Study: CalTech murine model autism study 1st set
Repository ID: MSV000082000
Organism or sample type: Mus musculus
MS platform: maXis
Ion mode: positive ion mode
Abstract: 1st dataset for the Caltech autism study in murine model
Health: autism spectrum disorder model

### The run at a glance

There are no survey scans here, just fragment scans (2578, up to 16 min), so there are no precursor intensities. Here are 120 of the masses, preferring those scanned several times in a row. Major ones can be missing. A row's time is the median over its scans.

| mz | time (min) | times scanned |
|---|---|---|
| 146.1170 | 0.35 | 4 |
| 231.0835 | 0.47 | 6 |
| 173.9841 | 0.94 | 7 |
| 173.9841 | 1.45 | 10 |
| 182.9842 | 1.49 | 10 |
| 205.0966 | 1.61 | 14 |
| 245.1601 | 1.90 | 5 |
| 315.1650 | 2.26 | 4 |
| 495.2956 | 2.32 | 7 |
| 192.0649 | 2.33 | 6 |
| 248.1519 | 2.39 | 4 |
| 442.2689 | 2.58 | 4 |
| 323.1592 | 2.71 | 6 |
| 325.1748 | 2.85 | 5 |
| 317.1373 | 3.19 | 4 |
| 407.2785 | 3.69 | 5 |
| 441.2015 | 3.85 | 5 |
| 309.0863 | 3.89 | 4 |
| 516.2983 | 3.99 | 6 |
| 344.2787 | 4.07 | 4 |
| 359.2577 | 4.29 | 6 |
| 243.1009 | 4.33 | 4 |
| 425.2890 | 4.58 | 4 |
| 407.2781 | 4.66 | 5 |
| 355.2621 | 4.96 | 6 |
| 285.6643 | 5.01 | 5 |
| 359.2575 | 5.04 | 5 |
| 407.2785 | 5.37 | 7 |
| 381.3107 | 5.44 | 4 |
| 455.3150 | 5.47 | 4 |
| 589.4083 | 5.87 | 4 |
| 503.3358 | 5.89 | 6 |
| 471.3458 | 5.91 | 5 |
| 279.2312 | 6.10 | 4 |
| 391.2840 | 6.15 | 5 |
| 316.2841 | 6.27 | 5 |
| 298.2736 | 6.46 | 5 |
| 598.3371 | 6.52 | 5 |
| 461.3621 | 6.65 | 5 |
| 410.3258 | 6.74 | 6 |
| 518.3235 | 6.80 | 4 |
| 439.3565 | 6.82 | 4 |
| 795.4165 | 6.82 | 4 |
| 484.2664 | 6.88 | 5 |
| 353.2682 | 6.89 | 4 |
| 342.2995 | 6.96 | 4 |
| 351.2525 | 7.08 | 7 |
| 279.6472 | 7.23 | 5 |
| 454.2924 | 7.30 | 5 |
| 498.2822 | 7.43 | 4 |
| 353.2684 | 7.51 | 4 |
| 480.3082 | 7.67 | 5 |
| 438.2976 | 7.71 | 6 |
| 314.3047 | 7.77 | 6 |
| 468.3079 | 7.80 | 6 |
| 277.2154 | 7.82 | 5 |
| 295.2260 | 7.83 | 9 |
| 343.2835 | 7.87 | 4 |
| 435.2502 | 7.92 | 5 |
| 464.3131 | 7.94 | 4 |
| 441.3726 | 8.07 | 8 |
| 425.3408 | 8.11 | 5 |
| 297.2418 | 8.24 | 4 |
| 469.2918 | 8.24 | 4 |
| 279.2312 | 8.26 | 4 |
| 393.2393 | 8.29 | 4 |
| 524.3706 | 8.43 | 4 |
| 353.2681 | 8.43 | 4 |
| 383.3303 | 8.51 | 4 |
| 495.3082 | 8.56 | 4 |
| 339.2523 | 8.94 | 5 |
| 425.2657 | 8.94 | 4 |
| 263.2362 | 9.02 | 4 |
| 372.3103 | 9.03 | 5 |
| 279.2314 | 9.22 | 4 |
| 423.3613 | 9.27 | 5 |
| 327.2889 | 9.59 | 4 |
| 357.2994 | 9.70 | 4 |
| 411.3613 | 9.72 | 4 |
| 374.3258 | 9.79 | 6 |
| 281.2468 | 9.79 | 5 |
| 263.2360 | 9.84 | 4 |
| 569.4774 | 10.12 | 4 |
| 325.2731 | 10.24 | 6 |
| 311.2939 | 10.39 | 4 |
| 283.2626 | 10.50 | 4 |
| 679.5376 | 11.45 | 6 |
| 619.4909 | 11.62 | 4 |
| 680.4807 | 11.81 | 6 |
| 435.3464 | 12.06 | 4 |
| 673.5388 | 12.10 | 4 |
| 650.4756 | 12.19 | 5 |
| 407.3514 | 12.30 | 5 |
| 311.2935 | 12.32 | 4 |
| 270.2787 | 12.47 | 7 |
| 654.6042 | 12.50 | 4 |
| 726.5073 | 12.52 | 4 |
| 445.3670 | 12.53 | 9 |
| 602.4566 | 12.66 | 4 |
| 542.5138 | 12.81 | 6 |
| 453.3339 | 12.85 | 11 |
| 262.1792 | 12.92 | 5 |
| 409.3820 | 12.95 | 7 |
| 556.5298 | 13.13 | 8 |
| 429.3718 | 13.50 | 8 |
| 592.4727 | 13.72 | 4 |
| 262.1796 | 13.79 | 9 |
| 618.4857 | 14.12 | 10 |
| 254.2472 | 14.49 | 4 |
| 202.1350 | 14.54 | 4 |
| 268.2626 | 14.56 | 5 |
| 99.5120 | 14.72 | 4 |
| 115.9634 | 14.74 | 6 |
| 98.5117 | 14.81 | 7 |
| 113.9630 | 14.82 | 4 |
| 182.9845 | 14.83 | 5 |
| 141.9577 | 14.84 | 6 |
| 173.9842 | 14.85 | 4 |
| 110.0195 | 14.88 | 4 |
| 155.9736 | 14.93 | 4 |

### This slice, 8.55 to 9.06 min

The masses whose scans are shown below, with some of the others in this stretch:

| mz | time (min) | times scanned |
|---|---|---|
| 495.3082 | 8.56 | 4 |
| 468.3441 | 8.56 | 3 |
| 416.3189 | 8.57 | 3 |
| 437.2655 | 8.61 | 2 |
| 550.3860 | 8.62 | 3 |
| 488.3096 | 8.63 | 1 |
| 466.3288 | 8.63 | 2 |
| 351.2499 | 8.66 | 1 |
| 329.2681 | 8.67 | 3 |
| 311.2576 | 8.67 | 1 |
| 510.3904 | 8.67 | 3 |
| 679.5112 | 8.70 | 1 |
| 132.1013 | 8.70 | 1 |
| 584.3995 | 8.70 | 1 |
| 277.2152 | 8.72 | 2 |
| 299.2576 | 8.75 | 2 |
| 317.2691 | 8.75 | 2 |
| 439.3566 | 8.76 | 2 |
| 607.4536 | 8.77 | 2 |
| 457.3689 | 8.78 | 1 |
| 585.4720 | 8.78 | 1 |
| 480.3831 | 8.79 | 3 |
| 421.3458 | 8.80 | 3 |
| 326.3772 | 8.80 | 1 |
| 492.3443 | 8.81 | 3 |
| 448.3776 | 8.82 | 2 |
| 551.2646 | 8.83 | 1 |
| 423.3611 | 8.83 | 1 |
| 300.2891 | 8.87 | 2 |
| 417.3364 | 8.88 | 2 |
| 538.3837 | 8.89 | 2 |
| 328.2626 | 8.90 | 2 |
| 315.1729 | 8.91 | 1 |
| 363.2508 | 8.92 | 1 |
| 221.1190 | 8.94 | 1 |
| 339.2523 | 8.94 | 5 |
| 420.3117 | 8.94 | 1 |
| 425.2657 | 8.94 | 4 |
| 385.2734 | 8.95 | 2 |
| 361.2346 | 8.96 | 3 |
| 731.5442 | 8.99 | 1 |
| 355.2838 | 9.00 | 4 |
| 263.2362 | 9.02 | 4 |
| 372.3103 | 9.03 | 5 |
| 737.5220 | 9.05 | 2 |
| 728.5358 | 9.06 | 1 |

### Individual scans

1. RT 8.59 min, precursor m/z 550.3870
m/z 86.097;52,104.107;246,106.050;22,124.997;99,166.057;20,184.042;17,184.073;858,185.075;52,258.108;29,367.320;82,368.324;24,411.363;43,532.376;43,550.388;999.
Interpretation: Fragments are those of a lysophosphatidylcholine. Mass fits LPC 20:1, C28H56NO7P, as [M+H]+.
Peaks:
  550.388 = C28H57NO7P+ (precursor)
  532.376 = C28H55NO6P+
  367.320 = C23H43O3+
  184.073 = C5H15NO4P+
  104.107 = C5H14NO+
  86.097 = C5H12N+

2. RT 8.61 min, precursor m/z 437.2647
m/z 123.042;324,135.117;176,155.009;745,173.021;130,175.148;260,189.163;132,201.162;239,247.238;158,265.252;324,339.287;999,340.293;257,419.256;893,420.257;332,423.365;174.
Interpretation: Likely the lipid LPA 18:1 (C21H41O7P, [M+H]+).
Peaks:
  339.287 = C21H39O3+
  265.252 = C18H33O+
  201.162 = C15H21+
  189.163 = C14H21+
  175.148 = C13H19+
  173.021 = C3H10O6P+
  155.009 = C3H8O5P+
  135.117 = C10H15+

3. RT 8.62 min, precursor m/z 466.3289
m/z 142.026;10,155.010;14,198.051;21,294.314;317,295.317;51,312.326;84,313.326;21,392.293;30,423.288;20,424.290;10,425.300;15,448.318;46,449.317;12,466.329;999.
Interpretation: Ion C23H49NO6P+, likely [M+H]+ of C23H48NO6P; structure open. Class: Glycerophospholipids.
Structure candidates for C23H48NO6P [M+H]+, most likely first:
  0.09 CCCCCCCCC=CCCCCCCCCNCCOP(=O)(O)OCC(O)CO (in silico)
  0.91 none of these
Peaks:
  466.329 = C23H49NO6P+ (precursor)
  448.318 = C23H47NO5P+
  425.300 = C21H46O6P+
  312.326 = C20H42NO+
  294.314 = C20H40N+
  155.010 = C3H8O5P+

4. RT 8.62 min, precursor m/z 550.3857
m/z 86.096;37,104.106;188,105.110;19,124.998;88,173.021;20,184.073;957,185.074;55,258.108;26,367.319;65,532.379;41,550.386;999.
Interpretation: Fragments are those of a lysophosphatidylcholine. Mass fits LPC 20:1, C28H56NO7P, as [M+H]+.
Peaks:
  550.386 = C28H57NO7P+ (precursor)
  367.319 = C23H43O3+
  184.073 = C5H15NO4P+
  104.106 = C5H14NO+

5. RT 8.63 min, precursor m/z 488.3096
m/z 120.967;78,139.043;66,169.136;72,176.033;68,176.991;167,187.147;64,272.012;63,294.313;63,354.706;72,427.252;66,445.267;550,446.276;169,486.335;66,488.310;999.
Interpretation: Elutes with scan 3, and together they fit one molecule, C23H48NO6P, as [M+H]+ there and [M+Na]+ here. Tentatively the lipid LPE O-18:1 (C23H48NO6P, [M+Na]+).
Peaks:
  488.310 = C23H48NNaO6P+ (precursor)
  445.267 = C21H43NaO6P+
  187.147 = C14H19+
  176.991 = C3H7NaO5P+
  120.967 = C2H2O4P+

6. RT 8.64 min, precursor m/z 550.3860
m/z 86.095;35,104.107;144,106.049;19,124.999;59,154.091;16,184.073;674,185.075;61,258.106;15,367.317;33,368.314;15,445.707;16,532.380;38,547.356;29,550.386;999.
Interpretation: lysophosphatidylcholine; LPC 20:1; C28H56NO7P; [M+H]+.
Peaks:
  550.386 = C28H57NO7P+ (precursor)
  184.073 = C5H15NO4P+
  124.999 = C2H6O4P+
  104.107 = C5H14NO+

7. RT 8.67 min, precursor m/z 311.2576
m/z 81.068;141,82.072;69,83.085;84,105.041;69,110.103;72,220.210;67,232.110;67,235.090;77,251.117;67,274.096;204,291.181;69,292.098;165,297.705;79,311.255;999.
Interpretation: Tentative composition C19H35O3+. This ion alone may not settle the call.

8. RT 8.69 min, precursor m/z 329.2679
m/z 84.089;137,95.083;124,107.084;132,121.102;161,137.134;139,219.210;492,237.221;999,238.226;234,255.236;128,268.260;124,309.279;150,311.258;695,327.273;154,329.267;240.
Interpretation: Tentatively the lipid MG 16:1 (C19H36O4, [M+H]+). A better scan would help confirm this.
Peaks:
  329.267 = C19H37O4+ (precursor)
  311.258 = C19H35O3+
  237.221 = C16H29O+
  219.210 = C16H27+
  107.084 = C8H11+

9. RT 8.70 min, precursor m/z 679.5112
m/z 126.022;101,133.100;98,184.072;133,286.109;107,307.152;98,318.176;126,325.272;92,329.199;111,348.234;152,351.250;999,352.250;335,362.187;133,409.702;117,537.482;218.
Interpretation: Elutes with scan 8, and the two masses fit one molecule, C19H36O4, as [M+H]+ there and [2M+Na]+ here. Tentatively the lipid MG 16:1 (C19H36O4, [2M+Na]+). This ion alone may not settle the call.
Peaks:
  537.482 = C32H66NaO4+
  351.250 = C19H36NaO4+
  325.272 = C20H37O3+
  307.152 = C17H23O5+

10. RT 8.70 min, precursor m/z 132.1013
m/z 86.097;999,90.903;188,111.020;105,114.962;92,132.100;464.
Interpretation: Ion C6H14NO2+, likely [M+H]+ of C6H13NO2; structure open. Class: Carboxylic acids and derivatives.
Peaks:
  86.097 = C5H12N+

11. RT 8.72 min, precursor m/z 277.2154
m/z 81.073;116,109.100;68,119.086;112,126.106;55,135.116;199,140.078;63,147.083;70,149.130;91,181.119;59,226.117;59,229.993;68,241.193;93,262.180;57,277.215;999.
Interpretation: Ion C18H29O2+, likely [M+H]+ of C18H28O2; structure open.

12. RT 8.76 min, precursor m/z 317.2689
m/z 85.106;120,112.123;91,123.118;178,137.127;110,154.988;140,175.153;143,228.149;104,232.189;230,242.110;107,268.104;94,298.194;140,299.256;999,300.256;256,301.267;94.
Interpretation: Tentative composition C18H37O4+. A better scan would help confirm this. Some main peaks are unassigned, so the spectrum may be mixed.

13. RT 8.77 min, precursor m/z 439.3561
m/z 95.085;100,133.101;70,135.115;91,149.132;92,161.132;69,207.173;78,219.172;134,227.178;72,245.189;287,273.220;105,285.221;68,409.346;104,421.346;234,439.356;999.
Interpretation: Ion formula C30H47O2+; adduct and structure open.
Peaks:
  439.356 = C30H47O2+ (precursor)
  421.346 = C30H45O+
  409.346 = C29H45O+
  273.220 = C19H29O+
  245.189 = C17H25O+
  227.178 = C17H23+
  219.172 = C15H23O+
  207.173 = C14H23O+
  161.132 = C12H17+
  149.132 = C11H17+
  135.115 = C10H15+
  133.101 = C10H13+
  95.085 = C7H11+

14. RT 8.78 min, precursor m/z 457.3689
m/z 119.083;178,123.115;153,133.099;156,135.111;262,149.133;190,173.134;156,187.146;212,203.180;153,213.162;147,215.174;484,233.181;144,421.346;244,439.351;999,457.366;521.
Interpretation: Mass differences fit 2 H2O to 421.346. No formula scored well. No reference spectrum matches.

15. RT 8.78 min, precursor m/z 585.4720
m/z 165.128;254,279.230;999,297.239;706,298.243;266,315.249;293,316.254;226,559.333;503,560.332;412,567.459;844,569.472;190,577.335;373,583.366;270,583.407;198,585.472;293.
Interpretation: Tentative composition C34H65O7+. Some main peaks are unassigned, so the spectrum may be mixed.

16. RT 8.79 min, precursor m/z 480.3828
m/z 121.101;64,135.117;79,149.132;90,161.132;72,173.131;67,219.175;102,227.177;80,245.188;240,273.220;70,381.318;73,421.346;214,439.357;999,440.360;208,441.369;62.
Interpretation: Ion formula C32H50NO2+; adduct and structure open. This ion alone may not settle the call.
Peaks:
  439.357 = C30H47O2+
  273.220 = C19H29O+
  173.131 = C13H17+
  161.132 = C12H17+
  149.132 = C11H17+
  135.117 = C10H15+
  121.101 = C9H13+

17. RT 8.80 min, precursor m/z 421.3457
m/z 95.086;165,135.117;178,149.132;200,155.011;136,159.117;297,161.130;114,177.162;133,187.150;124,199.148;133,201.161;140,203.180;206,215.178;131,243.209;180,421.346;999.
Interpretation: Tentative composition C30H45O+.

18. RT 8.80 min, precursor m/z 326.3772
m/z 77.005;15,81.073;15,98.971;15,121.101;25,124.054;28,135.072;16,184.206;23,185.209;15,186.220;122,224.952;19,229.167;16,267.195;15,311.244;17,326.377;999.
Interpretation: Tentative composition C22H48N+.

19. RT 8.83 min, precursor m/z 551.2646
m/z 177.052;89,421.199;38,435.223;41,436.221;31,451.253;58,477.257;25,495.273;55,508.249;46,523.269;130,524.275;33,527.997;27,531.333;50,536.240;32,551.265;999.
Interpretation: Mass differences fit CO to 523.269. No formula scored well. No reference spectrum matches.

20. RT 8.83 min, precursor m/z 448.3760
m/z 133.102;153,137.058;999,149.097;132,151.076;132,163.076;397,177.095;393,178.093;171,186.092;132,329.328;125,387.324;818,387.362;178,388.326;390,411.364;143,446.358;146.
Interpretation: Tentative composition C28H50NO3+. A better scan would help confirm this.

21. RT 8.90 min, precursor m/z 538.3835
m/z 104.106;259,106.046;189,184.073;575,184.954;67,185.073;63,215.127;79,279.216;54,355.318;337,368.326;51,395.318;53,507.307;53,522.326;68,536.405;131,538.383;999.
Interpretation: LPC 19:0, C27H56NO7P, [M+H]+; lysophosphatidylcholine by its class-specific fragments.
Peaks:
  538.383 = C27H57NO7P+ (precursor)
  355.318 = C22H43O3+
  215.127 = C11H19O4+
  184.073 = C5H15NO4P+
  104.106 = C5H14NO+

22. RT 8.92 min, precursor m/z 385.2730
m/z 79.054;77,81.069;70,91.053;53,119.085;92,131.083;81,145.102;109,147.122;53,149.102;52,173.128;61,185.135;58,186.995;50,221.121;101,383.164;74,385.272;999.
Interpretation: Tentative composition C25H37O3+.

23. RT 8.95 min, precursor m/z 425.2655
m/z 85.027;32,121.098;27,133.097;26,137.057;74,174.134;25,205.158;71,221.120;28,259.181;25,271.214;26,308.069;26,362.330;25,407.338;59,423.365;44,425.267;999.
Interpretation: Fragments with one fitting formula: 174.134 C6H16N5O+, 133.097 C5H13N2O2+. No formula scored well. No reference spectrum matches.

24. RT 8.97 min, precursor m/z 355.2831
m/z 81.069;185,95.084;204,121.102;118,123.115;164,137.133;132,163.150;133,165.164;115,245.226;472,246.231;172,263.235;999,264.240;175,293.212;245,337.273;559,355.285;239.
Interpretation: Ion formula C21H39O4+; adduct and structure open. A better scan would help confirm this.
Peaks:
  355.285 = C21H39O4+ (precursor)
  337.273 = C21H37O3+
  263.235 = C18H31O+
  165.164 = C12H21+
  137.133 = C10H17+
  121.102 = C9H13+
  95.084 = C7H11+
  81.069 = C6H9+

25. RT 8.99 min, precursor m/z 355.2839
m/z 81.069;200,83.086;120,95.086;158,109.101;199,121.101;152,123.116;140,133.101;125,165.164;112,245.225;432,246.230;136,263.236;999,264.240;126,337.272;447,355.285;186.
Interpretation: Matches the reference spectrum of MG 18:2: C21H38O4, ion [M+H]+. Belongs to monoacylglycerol.
Peaks:
  355.285 = C21H39O4+ (precursor)
  337.272 = C21H37O3+
  263.236 = C18H31O+
  245.225 = C18H29+
  133.101 = C10H13+
  123.116 = C9H15+
  121.101 = C9H13+
  109.101 = C8H13+
  95.086 = C7H11+
  83.086 = C6H11+
  81.069 = C6H9+

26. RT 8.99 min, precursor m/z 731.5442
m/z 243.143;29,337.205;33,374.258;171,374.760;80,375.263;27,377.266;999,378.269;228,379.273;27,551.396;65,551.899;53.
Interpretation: Comes out with scan 25, and together they fit one molecule, C21H38O4, as [M+H]+ there and [2M+Na]+ here. Likely the lipid MG 18:2 (C21H38O4, [2M+Na]+). This ion alone may not settle the call.
Peaks:
  374.258 = C27H34O+•

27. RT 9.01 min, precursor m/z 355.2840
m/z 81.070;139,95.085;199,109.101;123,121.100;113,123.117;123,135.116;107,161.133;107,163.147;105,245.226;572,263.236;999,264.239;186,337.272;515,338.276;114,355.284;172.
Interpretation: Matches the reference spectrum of MG 18:2: C21H38O4, ion [M+H]+. Double-bond position and branching are not determined.
Peaks:
  355.284 = C21H39O4+ (precursor)
  337.272 = C21H37O3+
  263.236 = C18H31O+
  245.226 = C18H29+
  163.147 = C12H19+
  161.133 = C12H17+
  135.116 = C10H15+
  123.117 = C9H15+
  121.100 = C9H13+
  109.101 = C8H13+
  95.085 = C7H11+
  81.070 = C6H9+

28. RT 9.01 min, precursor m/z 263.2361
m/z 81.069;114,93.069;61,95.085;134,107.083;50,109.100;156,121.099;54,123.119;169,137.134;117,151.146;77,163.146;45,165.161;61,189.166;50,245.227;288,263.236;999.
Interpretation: Ion formula C18H31O+; adduct and structure open. A better scan would help confirm this.

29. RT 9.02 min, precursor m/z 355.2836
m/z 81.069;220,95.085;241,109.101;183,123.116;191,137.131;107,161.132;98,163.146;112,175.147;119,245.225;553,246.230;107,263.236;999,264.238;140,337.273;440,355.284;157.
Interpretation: [M+H]+ of MG 18:2, C21H38O4; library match, given at the level the spectrum supports.
Peaks:
  355.284 = C21H39O4+ (precursor)
  337.273 = C21H37O3+
  263.236 = C18H31O+
  245.225 = C18H29+
  175.147 = C13H19+
  163.146 = C12H19+
  161.132 = C12H17+
  137.131 = C10H17+
  123.116 = C9H15+
  109.101 = C8H13+
  95.085 = C7H11+
  81.069 = C6H9+

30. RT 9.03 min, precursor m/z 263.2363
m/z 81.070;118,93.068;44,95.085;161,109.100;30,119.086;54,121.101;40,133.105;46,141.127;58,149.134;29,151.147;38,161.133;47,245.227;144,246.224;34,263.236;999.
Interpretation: Ion formula C18H31O+; adduct and structure open. May be an in-source fragment.
Peaks:
  263.236 = C18H31O+ (precursor)
  151.147 = C11H19+
  141.127 = C9H17O+
  121.101 = C9H13+
  109.100 = C8H13+
  95.085 = C7H11+
  81.070 = C6H9+

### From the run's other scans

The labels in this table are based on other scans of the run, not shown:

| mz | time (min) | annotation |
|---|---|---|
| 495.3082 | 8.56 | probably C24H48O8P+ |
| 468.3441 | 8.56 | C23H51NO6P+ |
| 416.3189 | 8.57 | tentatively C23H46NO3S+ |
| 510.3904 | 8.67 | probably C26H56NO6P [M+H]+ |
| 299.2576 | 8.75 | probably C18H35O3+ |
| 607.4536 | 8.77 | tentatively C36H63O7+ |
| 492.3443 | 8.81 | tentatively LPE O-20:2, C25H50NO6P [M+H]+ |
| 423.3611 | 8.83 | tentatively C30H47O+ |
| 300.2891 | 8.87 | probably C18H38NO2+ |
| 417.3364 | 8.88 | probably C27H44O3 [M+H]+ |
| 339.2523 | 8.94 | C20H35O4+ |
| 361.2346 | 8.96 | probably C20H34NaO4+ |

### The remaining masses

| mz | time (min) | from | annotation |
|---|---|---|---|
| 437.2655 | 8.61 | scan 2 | likely LPA 18:1, C21H41O7P [M+H]+ |
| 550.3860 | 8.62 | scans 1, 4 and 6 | LPC 20:1, C28H56NO7P [M+H]+ |
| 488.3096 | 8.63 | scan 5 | tentatively LPE O-18:1, C23H48NO6P [M+Na]+ |
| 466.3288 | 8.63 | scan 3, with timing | probably [M+H]+ of the molecule that gives 488.3096 (tentatively LPE O-18:1) |
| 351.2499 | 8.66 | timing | probably [M+Na]+ of the molecule that gives 329.2681 (tentatively MG 16:1) |
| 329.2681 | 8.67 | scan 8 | tentatively MG 16:1, C19H36O4 [M+H]+ |
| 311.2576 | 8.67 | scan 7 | tentatively C19H35O3+ |
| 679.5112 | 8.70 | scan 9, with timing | probably [2M+Na]+ of the molecule that gives 329.2681 (tentatively MG 16:1) |
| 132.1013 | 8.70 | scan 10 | probably C6H13NO2 [M+H]+ |
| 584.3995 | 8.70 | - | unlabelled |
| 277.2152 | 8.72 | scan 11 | probably C18H28O2 [M+H]+ |
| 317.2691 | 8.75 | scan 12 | tentatively C18H37O4+ (the spectrum may be mixed) |
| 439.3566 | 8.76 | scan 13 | C30H47O2+ |
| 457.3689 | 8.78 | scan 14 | unlabelled |
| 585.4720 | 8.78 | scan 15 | tentatively C34H65O7+ (the spectrum may be mixed) |
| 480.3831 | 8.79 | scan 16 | probably C32H50NO2+ |
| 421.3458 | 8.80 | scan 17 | tentatively C30H45O+ |
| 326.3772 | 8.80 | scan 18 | tentatively C22H48N+ |
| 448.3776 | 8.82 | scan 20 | tentatively C28H50NO3+ |
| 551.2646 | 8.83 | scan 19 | unlabelled |
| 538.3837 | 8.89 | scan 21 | LPC 19:0, C27H56NO7P [M+H]+ |
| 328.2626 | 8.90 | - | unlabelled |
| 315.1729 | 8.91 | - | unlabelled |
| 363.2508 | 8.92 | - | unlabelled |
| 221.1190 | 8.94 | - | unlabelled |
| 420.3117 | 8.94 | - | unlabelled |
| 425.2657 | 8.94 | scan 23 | unlabelled |
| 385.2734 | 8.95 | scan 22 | tentatively C25H37O3+ |
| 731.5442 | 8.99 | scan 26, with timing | probably [2M+Na]+ of the molecule that gives 355.2838 (putatively MG 18:2) |
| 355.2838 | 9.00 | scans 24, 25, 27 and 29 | putatively MG 18:2, C21H38O4 [M+H]+ |
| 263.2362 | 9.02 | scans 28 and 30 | probably C18H31O+ |
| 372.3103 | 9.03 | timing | probably [M+NH4]+ of the molecule that gives 355.2838 (putatively MG 18:2) |
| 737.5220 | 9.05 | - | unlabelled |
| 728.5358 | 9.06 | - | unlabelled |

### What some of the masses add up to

- At 8.63 min, 2 masses probably come from one molecule, tentatively LPE O-18:1 (C23H48NO6P): 488.3096 [M+Na]+ and 466.3288 [M+H]+.
- At 8.67 min, 3 masses probably come from one molecule, tentatively MG 16:1 (C19H36O4): 329.2681 [M+H]+, 351.2499 [M+Na]+ and 679.5112 [2M+Na]+.
- At 9.00 min, 3 masses probably come from one molecule, putatively MG 18:2 (C21H38O4): 355.2838 [M+H]+, 372.3103 [M+NH4]+ and 731.5442 [2M+Na]+.